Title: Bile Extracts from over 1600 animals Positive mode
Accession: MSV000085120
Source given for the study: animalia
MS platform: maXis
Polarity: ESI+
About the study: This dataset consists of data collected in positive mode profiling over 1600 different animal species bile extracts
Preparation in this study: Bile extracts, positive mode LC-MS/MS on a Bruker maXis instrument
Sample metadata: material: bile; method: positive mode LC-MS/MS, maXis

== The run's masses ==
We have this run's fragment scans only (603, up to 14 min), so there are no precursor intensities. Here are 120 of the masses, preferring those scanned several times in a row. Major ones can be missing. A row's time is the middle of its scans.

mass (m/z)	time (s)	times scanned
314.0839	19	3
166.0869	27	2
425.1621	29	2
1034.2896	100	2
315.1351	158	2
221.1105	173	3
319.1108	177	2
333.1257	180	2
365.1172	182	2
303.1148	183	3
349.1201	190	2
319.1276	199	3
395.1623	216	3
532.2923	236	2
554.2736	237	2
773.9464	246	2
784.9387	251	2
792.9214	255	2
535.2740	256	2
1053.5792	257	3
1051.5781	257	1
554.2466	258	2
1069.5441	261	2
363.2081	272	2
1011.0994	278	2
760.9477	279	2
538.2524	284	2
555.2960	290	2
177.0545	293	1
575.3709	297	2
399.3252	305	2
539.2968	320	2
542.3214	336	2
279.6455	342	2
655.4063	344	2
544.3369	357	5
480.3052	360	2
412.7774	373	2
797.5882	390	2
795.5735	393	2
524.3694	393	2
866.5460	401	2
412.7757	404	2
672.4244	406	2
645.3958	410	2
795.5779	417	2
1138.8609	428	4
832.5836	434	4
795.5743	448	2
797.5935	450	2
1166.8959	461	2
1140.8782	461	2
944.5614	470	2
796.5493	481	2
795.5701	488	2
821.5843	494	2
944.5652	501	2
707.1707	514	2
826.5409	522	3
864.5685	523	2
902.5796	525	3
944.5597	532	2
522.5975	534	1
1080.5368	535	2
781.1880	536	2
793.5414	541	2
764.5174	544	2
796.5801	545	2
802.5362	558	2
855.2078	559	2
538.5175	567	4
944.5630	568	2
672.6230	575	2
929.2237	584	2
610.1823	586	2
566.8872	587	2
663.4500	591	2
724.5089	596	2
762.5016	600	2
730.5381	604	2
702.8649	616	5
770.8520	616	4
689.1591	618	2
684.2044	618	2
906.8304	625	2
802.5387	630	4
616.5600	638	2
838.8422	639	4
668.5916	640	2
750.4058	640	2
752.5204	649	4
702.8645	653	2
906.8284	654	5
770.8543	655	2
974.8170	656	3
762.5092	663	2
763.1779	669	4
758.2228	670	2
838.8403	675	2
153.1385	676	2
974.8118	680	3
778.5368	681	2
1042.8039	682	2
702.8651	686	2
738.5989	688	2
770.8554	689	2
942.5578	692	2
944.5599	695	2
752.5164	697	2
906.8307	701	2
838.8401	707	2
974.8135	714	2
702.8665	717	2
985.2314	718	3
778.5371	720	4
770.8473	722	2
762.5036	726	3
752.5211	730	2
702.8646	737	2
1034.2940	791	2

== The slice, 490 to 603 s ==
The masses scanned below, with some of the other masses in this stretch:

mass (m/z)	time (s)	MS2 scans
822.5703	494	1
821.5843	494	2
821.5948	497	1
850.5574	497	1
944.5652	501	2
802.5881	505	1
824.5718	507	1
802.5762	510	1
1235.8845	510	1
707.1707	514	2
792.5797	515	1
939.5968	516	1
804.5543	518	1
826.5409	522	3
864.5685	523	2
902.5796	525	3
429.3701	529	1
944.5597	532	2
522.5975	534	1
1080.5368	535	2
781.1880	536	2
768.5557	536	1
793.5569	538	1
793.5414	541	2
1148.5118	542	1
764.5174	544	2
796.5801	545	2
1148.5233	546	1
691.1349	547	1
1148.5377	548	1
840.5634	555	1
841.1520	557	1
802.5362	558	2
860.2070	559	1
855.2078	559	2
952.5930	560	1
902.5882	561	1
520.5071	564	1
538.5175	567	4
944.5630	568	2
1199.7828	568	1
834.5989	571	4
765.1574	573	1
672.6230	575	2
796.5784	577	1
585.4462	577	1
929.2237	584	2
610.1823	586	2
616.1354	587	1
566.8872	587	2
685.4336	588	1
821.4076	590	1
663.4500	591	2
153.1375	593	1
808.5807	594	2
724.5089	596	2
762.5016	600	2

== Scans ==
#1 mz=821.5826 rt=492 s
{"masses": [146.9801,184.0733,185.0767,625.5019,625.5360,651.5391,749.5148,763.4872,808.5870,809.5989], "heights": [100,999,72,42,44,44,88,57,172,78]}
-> A weak lead: PC 38:7, C46H78NO8P, [M+NH4]+. This ion alone may not settle the call. Estimated probability 0.51.

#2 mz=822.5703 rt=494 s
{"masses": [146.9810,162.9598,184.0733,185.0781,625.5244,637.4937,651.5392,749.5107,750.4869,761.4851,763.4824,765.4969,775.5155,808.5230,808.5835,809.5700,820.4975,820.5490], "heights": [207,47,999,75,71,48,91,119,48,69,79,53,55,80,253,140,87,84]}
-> A weak lead: PC 38:6;O, C46H80NO9P, [M+H]+. A better scan would help confirm this. Estimated probability 0.54.
Assigned peaks:
749.5107 = C43H74O8P+ (C3H7NO lost)

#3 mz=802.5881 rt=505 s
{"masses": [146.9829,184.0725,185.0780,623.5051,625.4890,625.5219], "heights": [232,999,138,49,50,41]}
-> Likely the lipid PC 36:2;O (C44H84NO9P, [M+H]+). A better scan would help confirm this. Estimated probability 0.70.
Assigned peaks:
625.5219 = C41H69O4+
146.9829 = C4H4O4P+

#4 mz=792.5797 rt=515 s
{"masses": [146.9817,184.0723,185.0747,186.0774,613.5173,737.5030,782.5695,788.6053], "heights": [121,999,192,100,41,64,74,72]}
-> Best ion formula, uncertain: C42H83NO10P+. This ion alone may not settle the call. Estimated probability 0.53.
Assigned peaks:
613.5173 = C40H69O4+

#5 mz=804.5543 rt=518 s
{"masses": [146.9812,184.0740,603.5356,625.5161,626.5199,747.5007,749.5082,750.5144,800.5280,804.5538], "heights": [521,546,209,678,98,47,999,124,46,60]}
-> Likely the lipid PC 38:7 (C46H78NO8P, [M+H]+). A better scan would help confirm this. Estimated probability 0.80.
Assigned peaks:
804.5538 = C46H79NO8P+ (precursor)
749.5082 = C43H74O8P+ (C3H5N lost)
747.5007 = C43H72O8P+ (C3H7N lost)
603.5356 = C39H71O4+

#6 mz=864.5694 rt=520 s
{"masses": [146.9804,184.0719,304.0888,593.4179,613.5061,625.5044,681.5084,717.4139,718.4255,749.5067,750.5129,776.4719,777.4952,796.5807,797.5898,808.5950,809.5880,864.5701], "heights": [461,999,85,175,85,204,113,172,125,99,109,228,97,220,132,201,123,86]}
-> Best ion formula, uncertain: C48H83NO10P+. Estimated probability 0.63.
Assigned peaks:
864.5701 = C48H83NO10P+ (precursor)
749.5067 = C43H74O8P+

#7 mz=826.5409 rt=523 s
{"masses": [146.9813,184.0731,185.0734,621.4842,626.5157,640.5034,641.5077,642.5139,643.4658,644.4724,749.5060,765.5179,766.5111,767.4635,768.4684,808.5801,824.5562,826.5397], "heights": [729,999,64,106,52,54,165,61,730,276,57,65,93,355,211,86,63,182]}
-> Appears at about the same time as scan 5, and together they fit one molecule, C46H78NO8P, as [M+H]+ there and [M+Na]+ here. Without that clue: A weak lead: PC 40:9;O, C48H78NO9P, [M+H-H2O]+. A better scan would help confirm this. Estimated probability 0.68.
Assigned peaks:
826.5397 = C48H77NO8P+ (precursor)
767.4635 = C45H68O8P+ (C3H9N lost)
766.5111 = C46H73NO6P+ (C2H4O2 lost)
765.5179 = C47H74O6P+ (CH3NO2 lost)
749.5060 = C43H74O8P+ (C5H3N lost)

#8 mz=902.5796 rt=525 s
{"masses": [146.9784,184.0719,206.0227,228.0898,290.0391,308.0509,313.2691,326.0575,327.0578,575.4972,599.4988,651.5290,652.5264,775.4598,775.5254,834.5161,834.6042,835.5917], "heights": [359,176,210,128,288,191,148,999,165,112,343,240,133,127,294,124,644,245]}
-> Likely formula C47H84NO13P ([M+H]+, ion C47H85NO13P+). Estimated probability 0.88. Class: Glycerophospholipids. A better scan would help confirm this.
Assigned peaks:
834.5161 = C42H77NO13P+ (C5H8 lost)
Structure candidates for C47H84NO13P [M+H]+, most likely first:
18% CCCCCC=CCC=CCCCCCCCC(=O)OCC(COP(=O)(O)OCCNCC1(O)OCC(O)C(O)C1O)OC(=O)CCCCCCCC=CCC=CCCCCC (in silico)
82% not listed

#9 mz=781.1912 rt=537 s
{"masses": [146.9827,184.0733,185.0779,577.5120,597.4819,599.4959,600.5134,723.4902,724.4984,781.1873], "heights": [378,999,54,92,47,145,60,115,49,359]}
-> Reads as siloxane background ion. A better scan would help confirm this. Estimated probability 0.93.

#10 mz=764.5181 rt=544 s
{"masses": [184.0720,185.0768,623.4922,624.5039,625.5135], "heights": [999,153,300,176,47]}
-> The ion is C43H75NO8P+. Estimated probability 0.96. Class: Glycerophospholipids. A better scan would help confirm this.

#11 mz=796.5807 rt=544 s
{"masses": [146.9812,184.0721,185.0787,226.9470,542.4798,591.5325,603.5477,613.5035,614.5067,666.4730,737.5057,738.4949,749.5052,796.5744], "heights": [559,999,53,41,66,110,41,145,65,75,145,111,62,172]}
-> Likely formula C45H82NO8P ([M+H]+, ion C45H83NO8P+). Estimated probability 0.78. Class: Glycerophospholipids. A better scan would help confirm this.
Assigned peaks:
796.5744 = C45H83NO8P+ (precursor)
737.5057 = C42H74O8P+ (C3H9N lost)
591.5325 = C38H71O4+

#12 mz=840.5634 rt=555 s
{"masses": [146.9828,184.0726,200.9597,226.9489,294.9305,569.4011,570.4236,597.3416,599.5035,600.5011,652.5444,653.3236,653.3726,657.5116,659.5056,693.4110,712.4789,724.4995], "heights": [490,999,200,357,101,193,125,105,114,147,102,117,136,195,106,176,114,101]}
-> Best ion formula, uncertain: C44H84NNaO10P+. This ion alone may not settle the call. Estimated probability 0.53.
Assigned peaks:
653.3726 = C33H59NaO9P+
600.5011 = C38H66NO4+

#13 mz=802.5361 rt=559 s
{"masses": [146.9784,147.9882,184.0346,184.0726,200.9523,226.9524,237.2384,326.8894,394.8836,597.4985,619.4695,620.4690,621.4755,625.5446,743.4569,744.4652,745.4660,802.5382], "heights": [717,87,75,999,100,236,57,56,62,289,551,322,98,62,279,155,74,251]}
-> Likely the lipid PC 38:8 (C46H76NO8P, [M+H]+). Estimated probability 0.70.
Assigned peaks:
802.5382 = C46H77NO8P+ (precursor)
744.4652 = C42H67NO8P+ (C4H10 lost)
743.4569 = C43H68O8P+ (C3H9N lost)

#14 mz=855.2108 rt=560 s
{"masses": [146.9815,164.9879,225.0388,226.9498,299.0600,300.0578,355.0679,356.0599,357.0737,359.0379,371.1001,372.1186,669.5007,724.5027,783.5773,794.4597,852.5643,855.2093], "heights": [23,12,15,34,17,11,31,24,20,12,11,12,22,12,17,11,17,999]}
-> Best ion formula, uncertain: C42H40NaO18+. A better scan would help confirm this.

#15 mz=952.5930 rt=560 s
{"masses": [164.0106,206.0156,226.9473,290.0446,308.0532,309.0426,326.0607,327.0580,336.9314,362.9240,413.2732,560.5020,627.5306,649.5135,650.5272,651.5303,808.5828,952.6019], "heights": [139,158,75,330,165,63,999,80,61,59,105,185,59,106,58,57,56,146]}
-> Tentatively CCCCCC=CCC=CCC=CCC=CCCCCCC(=O)OC(COC(=O)CCCCCCCCCCCCCCC)COP(=O)(O)OCCNCC1(O)OCC(O)C(O)C1O or a related isomer (C49H88NO13P, [M+Na]+). Estimated probability 0.51. Class: Glycerophospholipids.
Assigned peaks:
413.2732 = C19H41O9+

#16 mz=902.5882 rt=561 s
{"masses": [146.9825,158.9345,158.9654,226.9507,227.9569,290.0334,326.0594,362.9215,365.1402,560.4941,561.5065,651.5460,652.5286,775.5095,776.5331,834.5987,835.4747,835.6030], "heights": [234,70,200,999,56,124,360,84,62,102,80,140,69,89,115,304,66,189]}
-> Best ion formula, uncertain: C49H86NNaO10P+. This ion alone may not settle the call.

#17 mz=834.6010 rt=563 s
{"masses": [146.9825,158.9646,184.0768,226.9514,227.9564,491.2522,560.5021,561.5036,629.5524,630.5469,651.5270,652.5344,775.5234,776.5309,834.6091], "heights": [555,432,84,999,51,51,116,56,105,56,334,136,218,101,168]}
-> Best ion formula, uncertain: C48H85NO8P+. A better scan would help confirm this. Some main peaks are unassigned, so the spectrum may be mixed.

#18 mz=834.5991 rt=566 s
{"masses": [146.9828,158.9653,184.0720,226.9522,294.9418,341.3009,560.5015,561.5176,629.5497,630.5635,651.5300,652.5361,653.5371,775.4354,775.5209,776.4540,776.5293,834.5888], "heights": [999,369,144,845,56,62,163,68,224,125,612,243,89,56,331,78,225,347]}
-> A weak lead: PC O-38:4;O, C46H86NO8P, [M+Na]+. A better scan would help confirm this. Estimated probability 0.64.
Assigned peaks:
834.5888 = C46H86NNaO8P+ (precursor)
775.5209 = C43H77NaO8P+ (C3H9N lost)

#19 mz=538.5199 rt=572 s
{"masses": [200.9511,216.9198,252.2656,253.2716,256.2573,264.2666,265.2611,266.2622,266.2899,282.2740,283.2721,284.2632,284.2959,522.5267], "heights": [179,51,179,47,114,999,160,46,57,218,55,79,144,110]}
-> Likely the lipid Cer 34:1;O2 (C34H67NO3, [M+H]+). Estimated probability 0.82.
Assigned peaks:
284.2959 = C18H38NO+
264.2666 = C18H34N+

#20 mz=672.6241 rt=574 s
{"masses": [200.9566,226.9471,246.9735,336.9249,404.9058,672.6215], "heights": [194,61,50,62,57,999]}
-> Reads as inorganic or metal-containing ion. A better scan would help confirm this. Estimated probability 0.77.

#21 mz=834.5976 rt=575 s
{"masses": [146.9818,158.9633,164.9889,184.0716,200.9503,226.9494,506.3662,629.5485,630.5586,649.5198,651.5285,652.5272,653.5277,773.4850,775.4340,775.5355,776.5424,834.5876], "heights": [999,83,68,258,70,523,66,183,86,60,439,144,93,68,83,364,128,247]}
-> Likely formula C46H86NO8P ([M+Na]+, ion C46H86NNaO8P+). Estimated probability 0.76. Class: Glycerophospholipids.
Assigned peaks:
834.5876 = C46H86NNaO8P+ (precursor)
146.9818 = C2H5NaO4P+

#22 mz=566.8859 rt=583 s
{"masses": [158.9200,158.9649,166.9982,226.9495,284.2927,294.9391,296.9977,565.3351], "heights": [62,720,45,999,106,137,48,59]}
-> Reads as salt cluster ion. Estimated probability 0.80.

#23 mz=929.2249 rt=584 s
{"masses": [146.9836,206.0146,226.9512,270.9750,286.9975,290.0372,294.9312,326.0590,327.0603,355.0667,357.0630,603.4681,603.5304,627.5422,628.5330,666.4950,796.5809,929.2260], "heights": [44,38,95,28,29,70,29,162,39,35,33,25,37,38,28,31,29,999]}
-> Reads as siloxane background ion. A better scan would help confirm this. Estimated probability 0.93.

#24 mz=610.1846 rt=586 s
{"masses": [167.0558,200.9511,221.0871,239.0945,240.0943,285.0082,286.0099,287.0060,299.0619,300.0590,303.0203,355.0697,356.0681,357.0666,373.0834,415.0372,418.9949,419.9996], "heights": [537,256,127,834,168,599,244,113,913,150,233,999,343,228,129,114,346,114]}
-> Reads as siloxane background ion. Estimated probability 0.95.

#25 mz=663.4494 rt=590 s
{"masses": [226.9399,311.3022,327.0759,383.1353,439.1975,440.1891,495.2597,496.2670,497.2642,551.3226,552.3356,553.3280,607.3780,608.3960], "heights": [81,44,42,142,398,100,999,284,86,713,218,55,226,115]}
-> The ion is C42H64O4P+. A better scan would help confirm this. Some main peaks are unassigned, so the spectrum may be mixed.

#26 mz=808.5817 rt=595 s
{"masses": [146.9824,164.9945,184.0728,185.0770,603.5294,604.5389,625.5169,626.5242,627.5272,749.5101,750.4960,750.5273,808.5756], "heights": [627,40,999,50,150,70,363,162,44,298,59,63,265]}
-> Likely the lipid PC 38:5 (C46H82NO8P, [M+H]+). A better scan would help confirm this. Estimated probability 0.71.
Assigned peaks:
808.5756 = C46H83NO8P+ (precursor)
749.5101 = C43H74O8P+ (C3H9N lost)
164.9945 = C4H6O5P+

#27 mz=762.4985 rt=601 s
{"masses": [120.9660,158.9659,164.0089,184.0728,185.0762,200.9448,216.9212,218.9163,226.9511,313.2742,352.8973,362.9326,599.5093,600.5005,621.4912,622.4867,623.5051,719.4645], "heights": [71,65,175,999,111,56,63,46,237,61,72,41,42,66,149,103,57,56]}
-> Best ion formula, uncertain: C41H74NNaO8P+. Estimated probability 0.64. Class: Glycerophospholipids.
Assigned peaks:
719.4645 = C39H69NaO8P+ (C2H5N lost)
622.4867 = C40H64NO4+
313.2742 = C19H37O3+

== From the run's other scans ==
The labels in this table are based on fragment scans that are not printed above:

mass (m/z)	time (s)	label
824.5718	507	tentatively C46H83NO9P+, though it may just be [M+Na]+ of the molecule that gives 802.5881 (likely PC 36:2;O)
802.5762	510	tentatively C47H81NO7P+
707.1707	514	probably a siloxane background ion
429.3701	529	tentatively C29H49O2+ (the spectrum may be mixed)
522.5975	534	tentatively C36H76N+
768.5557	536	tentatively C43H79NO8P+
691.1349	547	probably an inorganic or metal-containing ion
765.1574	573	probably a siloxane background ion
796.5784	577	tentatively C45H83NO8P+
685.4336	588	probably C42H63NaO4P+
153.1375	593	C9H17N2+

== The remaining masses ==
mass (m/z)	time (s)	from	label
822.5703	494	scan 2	tentatively PC 38:6;O, C46H80NO9P [M+H]+
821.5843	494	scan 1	tentatively PC 38:7, C46H78NO8P [M+NH4]+
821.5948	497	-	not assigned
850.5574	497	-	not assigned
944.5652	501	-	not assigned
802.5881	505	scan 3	likely PC 36:2;O, C44H84NO9P [M+H]+
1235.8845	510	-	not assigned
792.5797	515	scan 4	tentatively C42H83NO10P+
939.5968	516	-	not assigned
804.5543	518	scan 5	likely PC 38:7, C46H78NO8P [M+H]+
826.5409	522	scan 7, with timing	tentatively PC 40:9;O, C48H78NO9P [M+H-H2O]+, though it may just be [M+Na]+ of the molecule that gives 804.5543 (likely PC 38:7)
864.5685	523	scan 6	tentatively C48H83NO10P+
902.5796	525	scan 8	probably C47H84NO13P [M+H]+
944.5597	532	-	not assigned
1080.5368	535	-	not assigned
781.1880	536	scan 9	probably a siloxane background ion
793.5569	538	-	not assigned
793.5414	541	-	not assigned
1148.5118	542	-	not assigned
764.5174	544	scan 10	probably C43H75NO8P+
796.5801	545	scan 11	probably C45H82NO8P [M+H]+
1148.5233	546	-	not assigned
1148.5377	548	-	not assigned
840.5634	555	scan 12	tentatively C44H84NNaO10P+
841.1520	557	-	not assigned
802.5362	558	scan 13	likely PC 38:8, C46H76NO8P [M+H]+
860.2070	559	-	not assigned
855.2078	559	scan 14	tentatively C42H40NaO18+
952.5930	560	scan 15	tentatively CCCCCC=CCC=CCC=CCC=CCCCCCC(=O)OC(COC(=O)CCCCCCCCCCCCCCC)COP(=O)(O)OCCNCC1(O)OCC(O)C(O)C1O or an isomer, C49H88NO13P [M+Na]+
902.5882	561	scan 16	tentatively C49H86NNaO10P+
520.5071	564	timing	probably [M+H-H2O]+ of the molecule that gives 538.5175 (likely Cer 34:1;O2)
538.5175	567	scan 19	likely Cer 34:1;O2, C34H67NO3 [M+H]+
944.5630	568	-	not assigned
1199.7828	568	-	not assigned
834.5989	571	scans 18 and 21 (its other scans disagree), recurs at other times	tentatively PC O-38:4;O, C46H86NO8P [M+Na]+ (perhaps background, or a peak's tail)
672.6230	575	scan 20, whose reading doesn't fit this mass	not assigned
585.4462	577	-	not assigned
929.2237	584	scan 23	probably a siloxane background ion
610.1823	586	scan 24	probably a siloxane background ion
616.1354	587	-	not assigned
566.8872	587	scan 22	probably a salt cluster ion
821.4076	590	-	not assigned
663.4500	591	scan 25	probably C42H64O4P+ (the spectrum may be mixed)
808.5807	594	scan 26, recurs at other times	likely PC 38:5, C46H82NO8P [M+H]+ (perhaps background, or a peak's tail)
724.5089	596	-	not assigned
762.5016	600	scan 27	tentatively C41H74NNaO8P+

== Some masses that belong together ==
- At 567 s, 2 masses probably come from one molecule, likely Cer 34:1;O2 (C34H67NO3): 538.5175 [M+H]+ and 520.5071 [M+H-H2O]+.